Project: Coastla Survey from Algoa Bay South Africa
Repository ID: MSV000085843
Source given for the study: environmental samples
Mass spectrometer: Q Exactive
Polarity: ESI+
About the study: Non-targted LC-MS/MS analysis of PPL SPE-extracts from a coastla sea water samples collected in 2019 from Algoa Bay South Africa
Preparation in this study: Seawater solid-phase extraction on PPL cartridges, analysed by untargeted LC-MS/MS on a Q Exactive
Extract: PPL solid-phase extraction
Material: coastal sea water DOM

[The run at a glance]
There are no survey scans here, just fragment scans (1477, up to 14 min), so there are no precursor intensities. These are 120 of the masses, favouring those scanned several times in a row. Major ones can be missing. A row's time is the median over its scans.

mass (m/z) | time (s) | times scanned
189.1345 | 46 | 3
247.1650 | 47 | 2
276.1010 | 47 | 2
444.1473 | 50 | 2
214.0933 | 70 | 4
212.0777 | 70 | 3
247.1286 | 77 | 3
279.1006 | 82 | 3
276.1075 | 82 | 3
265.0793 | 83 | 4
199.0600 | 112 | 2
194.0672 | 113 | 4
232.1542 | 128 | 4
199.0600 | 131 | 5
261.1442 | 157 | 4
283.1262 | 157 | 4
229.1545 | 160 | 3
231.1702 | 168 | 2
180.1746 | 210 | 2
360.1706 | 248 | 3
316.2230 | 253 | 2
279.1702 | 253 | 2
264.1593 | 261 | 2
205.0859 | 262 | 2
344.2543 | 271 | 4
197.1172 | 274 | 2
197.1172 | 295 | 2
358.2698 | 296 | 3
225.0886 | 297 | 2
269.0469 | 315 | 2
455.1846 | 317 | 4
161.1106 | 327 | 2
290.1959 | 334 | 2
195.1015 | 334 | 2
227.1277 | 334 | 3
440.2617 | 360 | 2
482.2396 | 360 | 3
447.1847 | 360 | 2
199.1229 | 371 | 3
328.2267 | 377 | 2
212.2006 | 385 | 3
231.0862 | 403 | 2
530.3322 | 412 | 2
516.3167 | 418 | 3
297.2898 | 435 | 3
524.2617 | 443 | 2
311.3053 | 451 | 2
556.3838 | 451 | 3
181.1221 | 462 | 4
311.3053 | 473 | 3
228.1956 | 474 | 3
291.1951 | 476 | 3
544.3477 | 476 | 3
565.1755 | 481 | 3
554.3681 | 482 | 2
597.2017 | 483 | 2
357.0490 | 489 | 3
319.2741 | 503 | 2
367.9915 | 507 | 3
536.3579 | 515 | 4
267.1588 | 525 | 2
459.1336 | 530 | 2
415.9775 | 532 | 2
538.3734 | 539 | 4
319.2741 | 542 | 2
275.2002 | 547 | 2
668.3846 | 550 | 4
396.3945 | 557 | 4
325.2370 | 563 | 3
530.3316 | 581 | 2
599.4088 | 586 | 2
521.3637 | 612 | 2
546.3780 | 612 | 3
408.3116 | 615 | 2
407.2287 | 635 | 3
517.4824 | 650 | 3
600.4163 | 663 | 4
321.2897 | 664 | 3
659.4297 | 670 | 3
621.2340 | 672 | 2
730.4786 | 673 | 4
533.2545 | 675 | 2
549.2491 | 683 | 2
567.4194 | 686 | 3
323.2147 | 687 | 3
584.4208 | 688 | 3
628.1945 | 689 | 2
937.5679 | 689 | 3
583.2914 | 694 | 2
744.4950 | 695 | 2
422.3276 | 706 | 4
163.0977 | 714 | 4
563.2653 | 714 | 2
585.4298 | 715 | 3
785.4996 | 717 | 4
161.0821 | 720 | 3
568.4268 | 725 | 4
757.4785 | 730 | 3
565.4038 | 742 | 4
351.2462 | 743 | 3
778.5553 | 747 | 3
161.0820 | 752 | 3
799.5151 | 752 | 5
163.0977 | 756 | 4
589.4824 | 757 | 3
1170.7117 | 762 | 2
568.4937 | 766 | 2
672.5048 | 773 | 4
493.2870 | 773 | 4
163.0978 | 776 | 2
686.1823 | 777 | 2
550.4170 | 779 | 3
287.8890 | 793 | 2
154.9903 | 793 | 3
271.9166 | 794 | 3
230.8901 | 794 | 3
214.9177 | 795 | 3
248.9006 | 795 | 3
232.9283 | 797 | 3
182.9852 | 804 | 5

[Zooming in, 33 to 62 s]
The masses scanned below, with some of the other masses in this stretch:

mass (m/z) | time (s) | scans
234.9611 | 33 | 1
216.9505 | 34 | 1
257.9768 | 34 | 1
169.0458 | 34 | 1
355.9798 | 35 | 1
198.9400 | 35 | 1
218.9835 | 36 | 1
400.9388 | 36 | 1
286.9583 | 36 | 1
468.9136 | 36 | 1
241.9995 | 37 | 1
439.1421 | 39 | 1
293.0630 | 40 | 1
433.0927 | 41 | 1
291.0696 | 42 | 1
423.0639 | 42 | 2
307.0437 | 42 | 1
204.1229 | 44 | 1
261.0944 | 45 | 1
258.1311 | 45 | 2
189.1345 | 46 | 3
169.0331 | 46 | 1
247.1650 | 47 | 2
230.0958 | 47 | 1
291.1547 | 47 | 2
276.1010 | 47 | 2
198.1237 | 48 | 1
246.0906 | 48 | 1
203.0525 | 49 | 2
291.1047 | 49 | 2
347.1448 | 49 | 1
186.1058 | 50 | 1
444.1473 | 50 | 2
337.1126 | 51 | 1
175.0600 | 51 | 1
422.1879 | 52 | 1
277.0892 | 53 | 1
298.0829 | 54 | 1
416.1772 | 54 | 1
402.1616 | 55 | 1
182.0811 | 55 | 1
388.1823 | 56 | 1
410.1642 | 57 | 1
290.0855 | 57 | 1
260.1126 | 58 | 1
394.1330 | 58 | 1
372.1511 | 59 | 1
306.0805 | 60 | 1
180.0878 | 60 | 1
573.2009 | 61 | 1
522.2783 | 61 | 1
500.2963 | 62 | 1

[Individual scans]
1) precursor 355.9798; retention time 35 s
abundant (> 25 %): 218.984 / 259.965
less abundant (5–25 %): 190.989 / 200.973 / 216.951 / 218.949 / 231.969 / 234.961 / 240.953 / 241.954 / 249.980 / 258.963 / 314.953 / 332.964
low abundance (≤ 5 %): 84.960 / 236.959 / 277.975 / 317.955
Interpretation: Likely inorganic or metal-containing ion.

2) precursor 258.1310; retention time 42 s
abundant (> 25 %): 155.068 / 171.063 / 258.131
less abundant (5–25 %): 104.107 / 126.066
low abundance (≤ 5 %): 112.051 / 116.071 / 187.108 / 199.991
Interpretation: By mass alone: 126.066 C5H8N3O+, 104.107 C5H14NO+. Ranked ion formulas (unconfirmed): C10H21NNaO5+, score 0.12.

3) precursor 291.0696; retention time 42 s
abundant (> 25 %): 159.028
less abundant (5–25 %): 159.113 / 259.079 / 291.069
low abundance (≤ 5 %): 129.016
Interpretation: Tentatively Inosine, O=c1nc[nH]c2c1ncn2C1OC(CO)C(O)C1O (C10H12N4O5, [M+Na]+).
Structure candidates for C10H12N4O5 [M+Na]+, most likely first: 56% Inosine, O=c1nc[nH]c2c1ncn2C1OC(CO)C(O)C1O; 44% other
Fragment ions: m/z 159.028 C5H4N4NaO+ (C5H8O4 lost); m/z 291.069 C10H12N4NaO5+ (precursor)

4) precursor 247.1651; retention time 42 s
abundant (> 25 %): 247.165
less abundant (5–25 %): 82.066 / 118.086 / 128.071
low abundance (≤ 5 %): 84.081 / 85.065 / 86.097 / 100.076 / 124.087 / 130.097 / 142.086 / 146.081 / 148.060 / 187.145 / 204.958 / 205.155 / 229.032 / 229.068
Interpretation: C11H23N2O4+; most likely C11H22N2O4 as [M+H]+. No structure assigned.
Structure candidates for C11H22N2O4 [M+H]+, most likely first: 21% CC(=O)NC(CCCCNC(C)CO)C(=O)O; 17% CC(=O)NC(CCCCNCC(C)O)C(=O)O; 62% other
Fragment ions: m/z 82.066 C5H8N+ (C6H15NO4 lost); m/z 84.081 C5H10N+ (C6H13NO4 lost); m/z 85.065 C5H9O+ (C6H14N2O3 lost); m/z 86.097 C5H12N+ (C6H11NO4 lost); m/z 100.076 C5H10NO+ (C6H13NO3 lost); m/z 118.086 C5H12NO2+ (C6H11NO2 lost); m/z 128.071 C6H10NO2+ (C5H13NO2 lost); m/z 142.086 C7H12NO2+ (C4H11NO2 lost); m/z 146.081 C6H12NO3+ (C5H11NO lost); m/z 148.060 C5H10NO4+ (C6H13N lost); m/z 187.145 C9H19N2O2+ (C2H4O2 lost); m/z 205.155 C9H21N2O3+ (C2H2O lost); m/z 247.165 C11H23N2O4+ (precursor)

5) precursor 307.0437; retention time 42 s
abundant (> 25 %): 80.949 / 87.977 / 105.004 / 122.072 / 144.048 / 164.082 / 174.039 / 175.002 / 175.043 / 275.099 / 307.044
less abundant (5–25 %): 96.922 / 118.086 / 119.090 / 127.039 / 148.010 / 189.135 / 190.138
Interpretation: Elutes with scan 3, and the two masses fit one molecule, C10H12N4O5, as [M+Na]+ there and [M+K]+ here. Going by this scan only: Losses from the precursor: C5H8O4 to 175.002. By mass alone: 127.039 C6H7O3+, 122.072 C6H8N3+.

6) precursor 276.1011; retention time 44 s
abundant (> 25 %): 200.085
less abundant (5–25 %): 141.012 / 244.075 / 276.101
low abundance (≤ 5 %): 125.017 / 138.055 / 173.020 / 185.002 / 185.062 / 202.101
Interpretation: Losses from the precursor: CH4O to 244.075. Ranked ion formulas (unconfirmed): C10H18N3O4S+, score 0.88. Top candidate: [M+H]+ of C10H17N3O4S. Under C10H18N3O4S+: fragments: 244.075 C9H14N3O3S+, 200.085 C8H14N3OS+, 141.012 C5H5N2OS+.

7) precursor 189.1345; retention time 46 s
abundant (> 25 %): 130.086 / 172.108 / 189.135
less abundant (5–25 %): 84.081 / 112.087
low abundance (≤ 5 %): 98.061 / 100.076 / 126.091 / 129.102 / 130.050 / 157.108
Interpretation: Ion formula C7H17N4O2+; adduct and structure open. Class: Carboxylic acids and derivatives.
Fragment ions: m/z 84.081 C5H10N+ (C2H7N3O2 lost); m/z 112.087 C5H10N3+ (C2H7NO2 lost); m/z 130.086 C6H12NO2+ (CH5N3 lost); m/z 172.108 C7H14N3O2+ (NH3 lost); m/z 189.135 C7H17N4O2+ (precursor)

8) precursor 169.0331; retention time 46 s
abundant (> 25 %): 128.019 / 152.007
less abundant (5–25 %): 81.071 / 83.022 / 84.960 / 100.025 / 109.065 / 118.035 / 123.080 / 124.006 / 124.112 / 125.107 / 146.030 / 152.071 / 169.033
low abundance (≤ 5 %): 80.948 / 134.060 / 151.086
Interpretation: Best ion formula, uncertain: C3H6N4NaO3+. This spectrum alone may not be enough to confirm it.
Structure candidates for C3H6N4O3 [M+Na]+, most likely first: 52% Triuret, NC(=O)NC(=O)NC(N)=O; 48% other
Fragment ions: m/z 152.007 C3H3N3NaO3+ (NH3 lost); m/z 169.033 C3H6N4NaO3+ (precursor)

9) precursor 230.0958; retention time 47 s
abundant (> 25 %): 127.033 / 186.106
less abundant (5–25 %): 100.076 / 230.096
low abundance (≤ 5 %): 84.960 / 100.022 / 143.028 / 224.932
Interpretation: Putatively Ergothioneine (C9H15N3O2S, [M+H]+): C[N+](C)(C)C(Cc1c[nH]c(=S)[nH]1)C(=O)[O-].
Fragment ions: m/z 100.022 C4H6NS+ (C5H10N2O2 lost); m/z 127.033 C5H7N2S+ (C4H9NO2 lost); m/z 143.028 C5H7N2OS+ (C4H9NO lost); m/z 186.106 C8H16N3S+ (CO2 lost); m/z 230.096 C9H16N3O2S+ (precursor)

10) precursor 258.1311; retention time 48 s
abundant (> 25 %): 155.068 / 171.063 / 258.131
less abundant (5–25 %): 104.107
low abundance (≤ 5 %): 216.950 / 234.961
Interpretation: By mass alone: 104.107 C5H14NO+. Ranked ion formulas (unconfirmed): C10H21NNaO5+, score 0.09.

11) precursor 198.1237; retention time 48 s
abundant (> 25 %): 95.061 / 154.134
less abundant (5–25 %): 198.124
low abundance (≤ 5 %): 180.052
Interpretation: Ion formula C9H16N3O2+; adduct and structure open.
Structure candidates for C9H15N3O2 [M+H]+, most likely first: 36% Hercynine, C[N+](C)(C)C(Cc1cnc[nH]1)C(=O)[O-]; 3% CC(CC(=O)O)NCCc1c[nH]cn1; 61% other
Fragment ions: m/z 95.061 C5H7N2+ (C4H9NO2 lost); m/z 154.134 C8H16N3+ (CO2 lost); m/z 198.124 C9H16N3O2+ (precursor)

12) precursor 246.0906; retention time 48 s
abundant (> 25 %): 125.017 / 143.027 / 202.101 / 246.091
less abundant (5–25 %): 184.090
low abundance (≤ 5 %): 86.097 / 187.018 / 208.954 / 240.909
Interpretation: C9H16N3O3S+; most likely C9H16N3O3S as [M]+. No structure assigned.
Structure candidates, most likely first: 18% C[N+](C)(C)C(C(=O)[O-])C(O)c1c[nH]c(=S)[nH]1 as [M]+; 6% C[N+](C)(C)C(Cc1cnc(SO)[nH]1)C(=O)O as [M]+; 76% other
Fragment ions: m/z 125.017 C5H5N2S+ (C4H11NO3 lost); m/z 143.027 C5H7N2OS+ (C4H9NO2 lost); m/z 184.090 C8H14N3S+ (CH2O3 lost); m/z 202.101 C8H16N3OS+ (CO2 lost); m/z 246.091 C9H16N3O3S+ (precursor)

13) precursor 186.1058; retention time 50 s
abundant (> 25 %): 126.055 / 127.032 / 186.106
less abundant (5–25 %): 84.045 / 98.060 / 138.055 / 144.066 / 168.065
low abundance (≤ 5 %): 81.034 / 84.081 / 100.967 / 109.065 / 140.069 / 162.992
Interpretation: Best ion formula, uncertain: C8H16N3S+. May be an in-source fragment.

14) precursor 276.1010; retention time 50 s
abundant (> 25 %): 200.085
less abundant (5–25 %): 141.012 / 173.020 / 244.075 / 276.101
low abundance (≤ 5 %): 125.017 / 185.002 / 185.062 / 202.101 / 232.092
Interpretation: Losses from the precursor: CH4O to 244.075. Ranked ion formulas (unconfirmed): C10H18N3O4S+, score 0.81. Top candidate: [M+H]+ of C10H17N3O4S. Under C10H18N3O4S+: assigned ions: 244.075 C9H14N3O3S+, 202.101 C8H16N3OS+, 200.085 C8H14N3OS+, 141.012 C5H5N2OS+, 125.017 C5H5N2S+.

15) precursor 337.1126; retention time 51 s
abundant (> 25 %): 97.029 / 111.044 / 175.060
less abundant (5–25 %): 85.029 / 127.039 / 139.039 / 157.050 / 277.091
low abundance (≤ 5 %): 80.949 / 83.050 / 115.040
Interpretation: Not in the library, but it fragments like 4-hydroxy-5-[[(2R,3R,4S,5S,6R)-3,4,5-trihydroxy-6-(hydroxymethyl)oxan-2-yl]oxymethyl]oxolan-2-one (O=C1CC(O)C(COC2OC(CO)C(O)C(O)C2O)O1) offset by +42.0106 = +C2H2O. That gives C13H20O10 ([M+H]+). Probably an acetyl group added; the site is not known. The scaffold is a hypothesis.
Fragment ions: m/z 85.029 C4H5O2+; m/z 97.029 C5H5O2+; m/z 111.044 C6H7O2+; m/z 115.040 C5H7O3+; m/z 127.039 C6H7O3+; m/z 139.039 C7H7O3+ (C6H14O7 lost); m/z 157.050 C7H9O4+ (C6H12O6 lost); m/z 175.060 C7H11O5+ (C6H10O5 lost)

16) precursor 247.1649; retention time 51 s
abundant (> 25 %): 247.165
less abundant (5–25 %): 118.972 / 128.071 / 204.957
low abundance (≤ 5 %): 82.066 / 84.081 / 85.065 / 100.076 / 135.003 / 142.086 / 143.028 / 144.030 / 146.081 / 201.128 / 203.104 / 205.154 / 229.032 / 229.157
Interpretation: Best ion formula, uncertain: C11H23N2O4+.

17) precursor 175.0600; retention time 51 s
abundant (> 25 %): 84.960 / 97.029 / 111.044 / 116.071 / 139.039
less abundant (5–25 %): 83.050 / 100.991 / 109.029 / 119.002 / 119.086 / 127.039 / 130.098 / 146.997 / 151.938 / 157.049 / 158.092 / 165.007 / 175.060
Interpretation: C7H11O5+; most likely C7H10O5 as [M+H]+. No structure assigned.
Fragment ions: m/z 83.050 C5H7O+ (C2H4O4 lost); m/z 97.029 C5H5O2+ (C2H6O3 lost); m/z 109.029 C6H5O2+; m/z 111.044 C6H7O2+ (CH2O2 + H2O lost); m/z 127.039 C6H7O3+ (CH4O2 lost); m/z 139.039 C7H7O3+ (2 H2O lost); m/z 157.049 C7H9O4+ (H2O lost); m/z 175.060 C7H11O5+ (precursor)

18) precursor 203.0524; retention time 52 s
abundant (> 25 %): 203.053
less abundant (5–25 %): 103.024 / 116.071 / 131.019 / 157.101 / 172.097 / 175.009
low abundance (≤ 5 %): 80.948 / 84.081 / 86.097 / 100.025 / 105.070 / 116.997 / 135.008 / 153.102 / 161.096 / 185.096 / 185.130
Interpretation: By mass alone: 105.070 C8H9+.

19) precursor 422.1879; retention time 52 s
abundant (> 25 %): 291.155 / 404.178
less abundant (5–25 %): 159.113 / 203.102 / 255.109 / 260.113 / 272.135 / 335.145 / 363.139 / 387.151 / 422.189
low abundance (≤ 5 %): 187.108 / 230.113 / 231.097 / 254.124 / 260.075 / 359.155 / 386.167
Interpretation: Losses from the precursor: H2O to 404.178, H2O + NH3 to 387.151. Ranked ion formulas (unconfirmed): C15H28N5O9+, score 0.53. Top candidate: [M+H]+ of C15H27N5O9. Under C15H28N5O9+: assigned product ions: 404.178 C15H26N5O8+, 387.151 C15H23N4O8+, 363.139 C14H23N2O9+, 335.145 C13H23N2O8+, 291.155 C12H23N2O6+, 260.113 C11H18NO6+, 255.109 C10H15N4O4+, 203.102 C8H15N2O4+, 159.113 C7H15N2O2+.

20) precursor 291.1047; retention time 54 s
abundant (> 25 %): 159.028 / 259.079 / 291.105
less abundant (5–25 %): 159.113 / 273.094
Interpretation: Losses from the precursor: H2O to 273.094, CH4O to 259.079. By mass alone: 159.113 C7H15N2O2+.

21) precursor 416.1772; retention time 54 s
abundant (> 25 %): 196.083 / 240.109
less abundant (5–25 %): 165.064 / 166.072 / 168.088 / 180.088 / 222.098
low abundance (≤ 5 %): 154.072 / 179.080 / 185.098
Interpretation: C16H26N5O8+; most likely C16H25N5O8 as [M+H]+. No structure assigned. Class: Pteridines and derivatives.
Fragment ions: m/z 165.064 C6H7N5O+•; m/z 166.072 C6H8N5O+; m/z 168.088 C6H10N5O+; m/z 180.088 C7H10N5O+; m/z 196.083 C7H10N5O2+; m/z 222.098 C9H12N5O2+ (C7H14O6 lost)

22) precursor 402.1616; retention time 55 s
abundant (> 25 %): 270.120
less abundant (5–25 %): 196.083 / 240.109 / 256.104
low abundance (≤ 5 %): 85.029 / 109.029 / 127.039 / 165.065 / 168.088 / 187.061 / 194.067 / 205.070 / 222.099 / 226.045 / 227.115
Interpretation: Losses from the precursor: C5H8O4 to 270.120, C6H10O5 to 240.109.

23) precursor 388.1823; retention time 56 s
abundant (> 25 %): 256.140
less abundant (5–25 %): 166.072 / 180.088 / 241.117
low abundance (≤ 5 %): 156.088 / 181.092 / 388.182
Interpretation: C15H26N5O7+; most likely C15H25N5O7 as [M+H]+. No structure assigned.
Fragment ions: m/z 166.072 C6H8N5O+; m/z 256.140 C10H18N5O3+ (C5H8O4 lost); m/z 388.182 C15H26N5O7+ (precursor)

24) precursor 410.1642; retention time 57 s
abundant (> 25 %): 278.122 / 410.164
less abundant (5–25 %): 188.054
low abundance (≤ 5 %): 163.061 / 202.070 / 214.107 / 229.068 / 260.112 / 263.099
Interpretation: Comes out with scan 23, and together they fit one molecule, C15H25N5O7, as [M+H]+ there and [M+Na]+ here. So this ion is probably C15H25N5NaO7+.
Fragment ions: m/z 202.070 C7H9N5NaO+; m/z 263.099 C8H15N4O6+ (C7H10NNaO lost); m/z 278.122 C10H17N5NaO3+ (C5H8O4 lost); m/z 410.164 C15H25N5NaO7+ (precursor)

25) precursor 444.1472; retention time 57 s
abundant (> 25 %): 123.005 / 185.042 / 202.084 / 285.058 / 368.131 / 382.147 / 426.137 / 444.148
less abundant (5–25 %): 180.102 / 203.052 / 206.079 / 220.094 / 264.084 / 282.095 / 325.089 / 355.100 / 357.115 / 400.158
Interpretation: Formula only (level 4): C17H27NO11, [M+Na]+.
Fragment ions: m/z 123.005 C4H4NaO3+; m/z 180.102 C10H14NO2+; m/z 185.042 C6H10NaO5+; m/z 202.084 C10H13NNaO2+; m/z 203.052 C6H12NaO6+; m/z 206.079 C9H13NNaO3+; m/z 220.094 C10H15NNaO3+; m/z 264.084 C11H15NNaO5+ (C6H12O6 lost); m/z 282.095 C11H17NNaO6+ (C6H10O5 lost); m/z 285.058 C10H14NaO8+ (C7H13NO3 lost); m/z 325.089 C13H18NaO8+ (C4H9NO3 lost); m/z 355.100 C14H20NaO9+ (C3H7NO2 lost); m/z 357.115 C14H22NaO9+ (C3H5NO2 lost); m/z 368.131 C15H23NNaO8+ (C2H4O3 lost); m/z 382.147 C16H25NNaO8+ (CH2O3 lost); m/z 400.158 C16H27NNaO9+ (CO2 lost); m/z 426.137 C17H25NNaO10+ (H2O lost); m/z 444.148 C17H27NNaO11+ (precursor)

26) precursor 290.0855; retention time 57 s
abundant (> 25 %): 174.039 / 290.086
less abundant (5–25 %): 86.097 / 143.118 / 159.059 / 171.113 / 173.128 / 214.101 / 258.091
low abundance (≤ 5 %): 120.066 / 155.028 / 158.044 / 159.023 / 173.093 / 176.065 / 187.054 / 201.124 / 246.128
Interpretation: C10H13N5NaO4+; most likely C10H13N5O4 as [M+Na]+. No structure assigned. This scan alone may not settle the call.
Structure candidates for C10H13N5O4 [M+Na]+, most likely first: 15% 2'-Deoxyguanosine, N=c1nc(O)c2ncn(C3CC(O)C(CO)O3)c2[nH]1; 4% Nc1nc(=O)c2ncn(C3OC(CO)CC3O)c2[nH]1; 81% other
Fragment ions: m/z 158.044 C5H5N5Na+ (C5H8O4 lost); m/z 174.039 C5H5N5NaO+ (C5H8O3 lost); m/z 290.086 C10H13N5NaO4+ (precursor)

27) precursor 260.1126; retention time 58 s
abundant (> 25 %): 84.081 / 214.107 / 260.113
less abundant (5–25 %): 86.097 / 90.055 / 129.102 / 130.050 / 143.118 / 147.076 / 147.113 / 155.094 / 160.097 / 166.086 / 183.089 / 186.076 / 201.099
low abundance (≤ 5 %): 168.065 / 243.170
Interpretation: C11H18NO6+; most likely C11H17NO6 as [M+H]+. No structure assigned. Class: Carboxylic acids and derivatives.
Structure candidates for C11H17NO6 [M+H]+, most likely first: 21% COC1=C(NC(C)C(=O)O)CC(O)(CO)CC1=O; 3% COC1=C(N(C)CC(=O)O)CC(O)(CO)CC1=O (in silico); 76% other
Fragment ions: m/z 84.081 C5H10N+ (C6H8O6 lost); m/z 86.097 C5H12N+ (C6H6O6 lost); m/z 90.055 C3H8NO2+ (C8H10O4 lost); m/z 130.050 C5H8NO3+ (C6H10O3 lost); m/z 160.097 C7H14NO3+ (C4H4O3 lost); m/z 166.086 C9H12NO2+ (C2H6O4 lost); m/z 168.065 C8H10NO3+ (C3H8O3 lost); m/z 183.089 C9H13NO3+•; m/z 186.076 C8H12NO4+ (C3H6O2 lost); m/z 214.107 C10H16NO4+ (CH2O2 lost); m/z 260.113 C11H18NO6+ (precursor)

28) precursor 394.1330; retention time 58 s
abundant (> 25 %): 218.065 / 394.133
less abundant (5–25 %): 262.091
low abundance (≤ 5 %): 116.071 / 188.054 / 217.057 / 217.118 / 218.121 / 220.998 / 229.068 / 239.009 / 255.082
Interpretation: C14H21N5NaO7+; most likely C14H21N5O7 as [M+Na]+. No structure assigned. Another ion of the same compound would help confirm this.
Fragment ions: m/z 262.091 C9H13N5NaO3+ (C5H8O4 lost); m/z 394.133 C14H21N5NaO7+ (precursor)

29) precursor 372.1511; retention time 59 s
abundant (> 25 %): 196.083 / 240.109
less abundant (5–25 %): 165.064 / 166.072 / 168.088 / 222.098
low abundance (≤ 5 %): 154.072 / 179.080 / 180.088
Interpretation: Elutes with scan 28, and the two masses fit one molecule, C14H21N5O7, as [M+Na]+ there and [M+H]+ here. So this ion is probably C14H22N5O7+.
Fragment ions: m/z 165.064 C6H7N5O+•; m/z 166.072 C6H8N5O+; m/z 168.088 C6H10N5O+; m/z 196.083 C7H10N5O2+ (C7H12O5 lost); m/z 240.109 C9H14N5O3+ (C5H8O4 lost)

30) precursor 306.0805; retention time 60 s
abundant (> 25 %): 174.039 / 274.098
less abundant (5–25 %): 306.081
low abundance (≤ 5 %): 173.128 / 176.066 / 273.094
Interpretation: Tentatively Guanosine, Nc1nc2c(ncn2C2OC(CO)C(O)C2O)c(=O)[nH]1 or a related isomer (C10H13N5O5, [M+Na]+).
Structure candidates for C10H13N5O5 [M+Na]+, most likely first: 27% Guanosine, Nc1nc2c(ncn2C2OC(CO)C(O)C2O)c(=O)[nH]1; 73% other
Fragment ions: m/z 174.039 C5H5N5NaO+ (C5H8O4 lost); m/z 306.081 C10H13N5NaO5+ (precursor)

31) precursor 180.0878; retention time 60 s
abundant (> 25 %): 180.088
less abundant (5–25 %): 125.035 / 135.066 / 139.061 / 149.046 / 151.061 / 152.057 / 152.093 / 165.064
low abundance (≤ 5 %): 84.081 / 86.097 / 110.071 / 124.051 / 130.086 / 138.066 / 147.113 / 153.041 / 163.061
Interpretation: Ion formula C7H10N5O+; adduct and structure open.
Fragment ions: m/z 84.081 C5H10N+ (C2N4O lost); m/z 110.071 C5H8N3+ (C2H2N2O lost); m/z 124.051 C5H6N3O+ (C2H4N2 lost); m/z 135.066 C6H7N4+ (CH3NO lost); m/z 138.066 C6H8N3O+ (CH2N2 lost); m/z 139.061 C5H7N4O+ (C2H3N lost); m/z 149.046 C6H5N4O+ (CH5N lost); m/z 151.061 C6H7N4O+ (CH3N lost); m/z 152.057 C5H6N5O+ (C2H4 lost); m/z 152.093 C6H10N5+ (CO lost); m/z 163.061 C7H7N4O+ (NH3 lost); m/z 165.064 C6H7N5O+•; m/z 180.088 C7H10N5O+ (precursor)

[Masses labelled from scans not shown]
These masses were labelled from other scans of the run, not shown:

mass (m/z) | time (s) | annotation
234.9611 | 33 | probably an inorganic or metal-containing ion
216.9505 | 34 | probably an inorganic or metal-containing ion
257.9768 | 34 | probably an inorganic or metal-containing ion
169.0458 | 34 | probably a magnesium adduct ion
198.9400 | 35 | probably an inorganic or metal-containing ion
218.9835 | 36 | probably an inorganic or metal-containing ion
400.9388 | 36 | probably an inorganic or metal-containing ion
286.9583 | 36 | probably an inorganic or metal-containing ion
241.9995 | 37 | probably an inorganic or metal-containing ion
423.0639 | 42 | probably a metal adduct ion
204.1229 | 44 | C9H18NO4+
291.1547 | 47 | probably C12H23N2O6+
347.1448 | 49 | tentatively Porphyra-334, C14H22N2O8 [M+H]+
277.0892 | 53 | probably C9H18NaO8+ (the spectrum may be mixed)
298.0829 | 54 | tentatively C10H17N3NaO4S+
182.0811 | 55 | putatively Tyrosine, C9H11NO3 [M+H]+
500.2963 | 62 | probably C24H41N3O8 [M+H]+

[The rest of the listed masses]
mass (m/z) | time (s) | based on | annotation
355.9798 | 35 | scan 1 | probably an inorganic or metal-containing ion
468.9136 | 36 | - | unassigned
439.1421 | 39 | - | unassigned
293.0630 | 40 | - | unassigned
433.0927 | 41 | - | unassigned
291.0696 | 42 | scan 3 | tentatively Inosine, C10H12N4O5 [M+Na]+
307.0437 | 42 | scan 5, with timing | probably [M+K]+ of the molecule that gives 291.0696 (tentatively Inosine)
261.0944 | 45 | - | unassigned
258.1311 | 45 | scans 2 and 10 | unassigned
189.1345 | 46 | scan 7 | C7H17N4O2+
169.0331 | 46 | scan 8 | tentatively C3H6N4NaO3+
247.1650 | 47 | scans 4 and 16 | probably C11H22N2O4 [M+H]+
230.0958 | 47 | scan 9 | putatively Ergothioneine, C9H15N3O2S [M+H]+
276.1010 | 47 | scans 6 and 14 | unassigned
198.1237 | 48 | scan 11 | C9H16N3O2+
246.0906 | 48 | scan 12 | probably C9H16N3O3S [M]+
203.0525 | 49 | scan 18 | unassigned
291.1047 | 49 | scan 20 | unassigned
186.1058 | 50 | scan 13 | tentatively C8H16N3S+
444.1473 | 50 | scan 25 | probably C17H27NO11 [M+Na]+
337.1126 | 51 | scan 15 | probably C13H20O10 [M+H]+
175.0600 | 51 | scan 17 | probably C7H10O5 [M+H]+
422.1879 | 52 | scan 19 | unassigned
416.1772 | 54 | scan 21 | probably C16H25N5O8 [M+H]+
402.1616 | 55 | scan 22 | unassigned
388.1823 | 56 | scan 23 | probably C15H25N5O7 [M+H]+
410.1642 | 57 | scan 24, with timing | probably [M+Na]+ of the molecule that gives 388.1823 (C15H25N5O7)
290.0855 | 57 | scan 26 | probably C10H13N5O4 [M+Na]+
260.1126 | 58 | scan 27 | probably C11H17NO6 [M+H]+
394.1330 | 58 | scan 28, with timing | probably [M+Na]+ of the molecule that gives 372.1511 (C14H21N5O7)
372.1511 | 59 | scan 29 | probably C14H21N5O7 [M+H]+
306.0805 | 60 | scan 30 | tentatively Guanosine or an isomer, C10H13N5O5 [M+Na]+
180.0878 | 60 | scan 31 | C7H10N5O+
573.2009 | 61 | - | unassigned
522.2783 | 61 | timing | probably [M+Na]+ of the molecule that gives 500.2963 (C24H41N3O8)

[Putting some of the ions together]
- At 42 s, 2 masses probably come from one molecule, tentatively Inosine (C10H12N4O5): 291.0696 [M+Na]+ and 307.0437 [M+K]+.
- At 56 s, 2 masses probably come from one molecule, C15H25N5O7: 388.1823 [M+H]+ and 410.1642 [M+Na]+.
- At 59 s, 2 masses probably come from one molecule, C14H21N5O7: 372.1511 [M+H]+ and 394.1330 [M+Na]+.
- At 62 s, 2 masses probably come from one molecule, C24H41N3O8: 500.2963 [M+H]+ and 522.2783 [M+Na]+.